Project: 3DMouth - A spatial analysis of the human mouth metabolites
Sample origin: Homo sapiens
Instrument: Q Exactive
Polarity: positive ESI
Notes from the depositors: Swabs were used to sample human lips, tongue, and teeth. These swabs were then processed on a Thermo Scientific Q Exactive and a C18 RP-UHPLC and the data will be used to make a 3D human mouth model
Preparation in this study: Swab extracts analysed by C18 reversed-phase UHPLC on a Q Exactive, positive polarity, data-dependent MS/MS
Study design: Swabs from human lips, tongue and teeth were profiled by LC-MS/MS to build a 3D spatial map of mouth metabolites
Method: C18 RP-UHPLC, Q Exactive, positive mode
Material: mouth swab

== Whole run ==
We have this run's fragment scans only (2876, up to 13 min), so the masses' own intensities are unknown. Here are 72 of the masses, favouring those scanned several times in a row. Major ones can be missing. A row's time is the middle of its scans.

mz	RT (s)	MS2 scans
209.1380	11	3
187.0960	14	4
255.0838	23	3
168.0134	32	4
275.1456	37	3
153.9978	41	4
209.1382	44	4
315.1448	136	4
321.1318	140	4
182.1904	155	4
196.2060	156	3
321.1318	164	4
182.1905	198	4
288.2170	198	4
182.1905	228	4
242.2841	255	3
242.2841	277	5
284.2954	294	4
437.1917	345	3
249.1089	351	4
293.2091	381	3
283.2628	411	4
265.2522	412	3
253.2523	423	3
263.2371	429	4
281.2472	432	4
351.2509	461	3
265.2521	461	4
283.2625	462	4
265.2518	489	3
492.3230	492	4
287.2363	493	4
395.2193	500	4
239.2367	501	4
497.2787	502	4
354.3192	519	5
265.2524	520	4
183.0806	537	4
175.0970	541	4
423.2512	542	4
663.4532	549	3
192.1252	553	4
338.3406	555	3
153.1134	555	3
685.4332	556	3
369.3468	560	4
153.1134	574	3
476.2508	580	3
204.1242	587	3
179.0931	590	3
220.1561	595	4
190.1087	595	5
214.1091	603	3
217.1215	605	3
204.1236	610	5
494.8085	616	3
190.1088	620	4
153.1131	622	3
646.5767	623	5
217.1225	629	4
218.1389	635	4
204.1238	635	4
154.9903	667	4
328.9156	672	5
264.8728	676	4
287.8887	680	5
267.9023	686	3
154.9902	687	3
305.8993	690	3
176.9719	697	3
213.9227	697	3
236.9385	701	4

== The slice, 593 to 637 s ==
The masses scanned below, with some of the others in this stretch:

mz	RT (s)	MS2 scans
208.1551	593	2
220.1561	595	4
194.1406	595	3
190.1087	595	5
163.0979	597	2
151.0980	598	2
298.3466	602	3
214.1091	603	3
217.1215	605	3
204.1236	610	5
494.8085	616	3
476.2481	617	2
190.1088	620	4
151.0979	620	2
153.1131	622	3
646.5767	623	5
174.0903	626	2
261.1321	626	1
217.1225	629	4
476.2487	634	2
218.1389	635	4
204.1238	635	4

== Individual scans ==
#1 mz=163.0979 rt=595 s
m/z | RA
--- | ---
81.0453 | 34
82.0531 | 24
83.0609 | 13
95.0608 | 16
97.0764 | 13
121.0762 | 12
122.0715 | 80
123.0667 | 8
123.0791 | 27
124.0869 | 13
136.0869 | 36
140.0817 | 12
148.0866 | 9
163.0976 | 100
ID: Composition C8H11N4+; not identified further. (p = 1.00).
Peak assignments:
- 81.0453 = C4H5N2+ loss of C4H6N2
- 83.0609 = C4H7N2+ loss of C4H4N2
- 95.0608 = C5H7N2+ loss of C3H4N2
- 97.0764 = C5H9N2+ loss of C3H2N2
- 121.0762 = C7H9N2+ loss of CH2N2
- 122.0715 = C6H8N3+ loss of C2H3N
- 123.0667 = C5H7N4+ loss of C3H4
- 124.0869 = C6H10N3+ loss of C2HN
- 136.0869 = C7H10N3+ loss of HCN
- 163.0976 = C8H11N4+ (precursor)

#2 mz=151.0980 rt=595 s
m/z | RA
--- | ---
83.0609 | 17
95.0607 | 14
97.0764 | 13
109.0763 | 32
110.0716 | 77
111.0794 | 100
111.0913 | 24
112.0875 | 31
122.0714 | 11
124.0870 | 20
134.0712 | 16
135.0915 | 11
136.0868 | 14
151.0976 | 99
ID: Composition C7H11N4+; not identified further. (p = 0.99).
Peak assignments:
- 83.0609 = C4H7N2+ loss of C3H4N2
- 95.0607 = C5H7N2+ loss of C2H4N2
- 97.0764 = C5H9N2+ loss of C2H2N2
- 109.0763 = C6H9N2+ loss of CH2N2
- 110.0716 = C5H8N3+ loss of C2H3N
- 111.0913 = C6H11N2+ loss of CN2
- 112.0875 = C5H10N3+ loss of C2HN
- 122.0714 = C6H8N3+ loss of CH3N
- 124.0870 = C6H10N3+ loss of HCN
- 134.0712 = C7H8N3+ loss of NH3
- 151.0976 = C7H11N4+ (precursor)

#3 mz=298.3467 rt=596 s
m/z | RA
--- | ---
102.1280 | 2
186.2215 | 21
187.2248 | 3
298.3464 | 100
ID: Composition C20H44N+; not identified further. (p = 0.97).
Peak assignments:
- 102.1280 = C6H16N+
- 186.2215 = C12H28N+
- 298.3464 = C20H44N+ (precursor)

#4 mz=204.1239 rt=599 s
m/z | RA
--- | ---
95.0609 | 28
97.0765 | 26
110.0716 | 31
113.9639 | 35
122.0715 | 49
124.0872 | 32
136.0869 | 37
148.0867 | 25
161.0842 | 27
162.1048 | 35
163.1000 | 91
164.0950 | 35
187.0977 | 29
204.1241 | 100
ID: Composition C10H14N5+; not identified further. (p = 1.00).
Peak assignments:
- 95.0609 = C5H7N2+
- 97.0765 = C5H9N2+
- 110.0716 = C5H8N3+ loss of C5H6N2
- 122.0715 = C6H8N3+ loss of C4H6N2
- 124.0872 = C6H10N3+ loss of C4H4N2
- 136.0869 = C7H10N3+ loss of C3H4N2
- 148.0867 = C8H10N3+ loss of C2H4N2
- 161.0842 = C8H9N4+ loss of C2H5N
- 162.1048 = C9H12N3+ loss of CH2N2
- 163.1000 = C8H11N4+ loss of C2H3N
- 164.0950 = C7H10N5+ loss of C3H4
- 187.0977 = C10H11N4+ loss of NH3
- 204.1241 = C10H14N5+ (precursor)

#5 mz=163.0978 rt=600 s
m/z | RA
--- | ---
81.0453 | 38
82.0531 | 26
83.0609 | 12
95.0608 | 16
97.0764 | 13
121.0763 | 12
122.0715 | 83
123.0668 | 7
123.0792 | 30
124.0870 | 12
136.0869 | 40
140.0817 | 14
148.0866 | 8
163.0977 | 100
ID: Composition C8H11N4+; not identified further. (p = 1.00).
Peak assignments:
- 81.0453 = C4H5N2+ loss of C4H6N2
- 83.0609 = C4H7N2+ loss of C4H4N2
- 95.0608 = C5H7N2+ loss of C3H4N2
- 97.0764 = C5H9N2+ loss of C3H2N2
- 121.0763 = C7H9N2+ loss of CH2N2
- 122.0715 = C6H8N3+ loss of C2H3N
- 123.0668 = C5H7N4+ loss of C3H4
- 124.0870 = C6H10N3+ loss of C2HN
- 136.0869 = C7H10N3+ loss of HCN
- 163.0977 = C8H11N4+ (precursor)

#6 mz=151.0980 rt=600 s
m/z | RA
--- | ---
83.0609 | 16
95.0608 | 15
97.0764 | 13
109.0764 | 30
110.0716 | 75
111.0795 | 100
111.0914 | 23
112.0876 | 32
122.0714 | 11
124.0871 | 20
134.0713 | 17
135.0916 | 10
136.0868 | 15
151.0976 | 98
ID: Composition C7H11N4+; not identified further. (p = 0.99).
Peak assignments:
- 83.0609 = C4H7N2+ loss of C3H4N2
- 95.0608 = C5H7N2+ loss of C2H4N2
- 97.0764 = C5H9N2+ loss of C2H2N2
- 109.0764 = C6H9N2+ loss of CH2N2
- 110.0716 = C5H8N3+ loss of C2H3N
- 111.0914 = C6H11N2+ loss of CN2
- 112.0876 = C5H10N3+ loss of C2HN
- 122.0714 = C6H8N3+ loss of CH3N
- 124.0871 = C6H10N3+ loss of HCN
- 134.0713 = C7H8N3+ loss of NH3
- 151.0976 = C7H11N4+ (precursor)

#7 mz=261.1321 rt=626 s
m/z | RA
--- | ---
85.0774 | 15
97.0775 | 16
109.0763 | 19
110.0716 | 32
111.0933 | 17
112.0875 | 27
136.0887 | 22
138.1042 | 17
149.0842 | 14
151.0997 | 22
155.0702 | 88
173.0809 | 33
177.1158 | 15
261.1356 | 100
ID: Ion formula probably C12H21O6+. (p = 0.56).
Possible structures for C12H22O7 [M+H-H2O]+ (probability):
- O=C(CCCCC(=O)OCCOCCO)OCCO: 0.20
- 6-[2-[2-(2-hydroxyethoxy)ethoxy]ethoxy]-6-oxohexanoic acid, O=C(O)CCCCC(=O)OCCOCCOCCO: 0.10
- other: 0.70
Peak assignments:
- 155.0702 = C8H11O3+
- 173.0809 = C8H13O4+ loss of C4H8O2
- 261.1356 = C12H21O6+ (precursor)

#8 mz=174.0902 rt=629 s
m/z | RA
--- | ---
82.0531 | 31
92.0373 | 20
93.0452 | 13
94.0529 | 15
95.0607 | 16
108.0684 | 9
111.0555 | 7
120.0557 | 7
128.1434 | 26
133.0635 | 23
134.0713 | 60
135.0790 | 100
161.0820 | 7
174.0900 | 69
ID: No confident match or formula.

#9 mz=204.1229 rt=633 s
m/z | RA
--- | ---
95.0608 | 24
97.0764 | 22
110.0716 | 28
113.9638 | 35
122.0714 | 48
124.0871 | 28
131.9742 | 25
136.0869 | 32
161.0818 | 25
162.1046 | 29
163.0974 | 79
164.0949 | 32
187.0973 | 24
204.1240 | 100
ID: Composition C10H14N5+; not identified further. This scan alone may not settle the call. (p = 0.93).
Peak assignments:
- 95.0608 = C5H7N2+
- 97.0764 = C5H9N2+
- 110.0716 = C5H8N3+ loss of C5H6N2
- 122.0714 = C6H8N3+ loss of C4H6N2
- 124.0871 = C6H10N3+ loss of C4H4N2
- 136.0869 = C7H10N3+ loss of C3H4N2
- 161.0818 = C8H9N4+ loss of C2H5N
- 162.1046 = C9H12N3+ loss of CH2N2
- 163.0974 = C8H11N4+ loss of C2H3N
- 164.0949 = C7H10N5+ loss of C3H4
- 187.0973 = C10H11N4+ loss of NH3
- 204.1240 = C10H14N5+ (precursor)

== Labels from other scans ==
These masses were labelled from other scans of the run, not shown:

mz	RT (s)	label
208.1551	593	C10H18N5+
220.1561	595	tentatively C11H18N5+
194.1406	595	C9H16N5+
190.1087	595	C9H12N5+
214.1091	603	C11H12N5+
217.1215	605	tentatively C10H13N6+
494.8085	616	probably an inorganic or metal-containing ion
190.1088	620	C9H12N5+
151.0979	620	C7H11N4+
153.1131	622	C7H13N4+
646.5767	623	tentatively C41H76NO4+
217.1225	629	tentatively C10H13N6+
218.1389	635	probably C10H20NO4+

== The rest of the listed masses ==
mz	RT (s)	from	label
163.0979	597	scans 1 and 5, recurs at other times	C8H11N4+ (perhaps background, or a peak's tail)
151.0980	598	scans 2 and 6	C7H11N4+
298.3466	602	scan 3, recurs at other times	C20H44N+ (perhaps background, or a peak's tail)
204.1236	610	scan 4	C10H14N5+
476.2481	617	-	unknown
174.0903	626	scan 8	unknown
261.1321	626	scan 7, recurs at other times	tentatively C12H21O6+ (perhaps background, or a peak's tail)
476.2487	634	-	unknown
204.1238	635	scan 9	probably C10H14N5+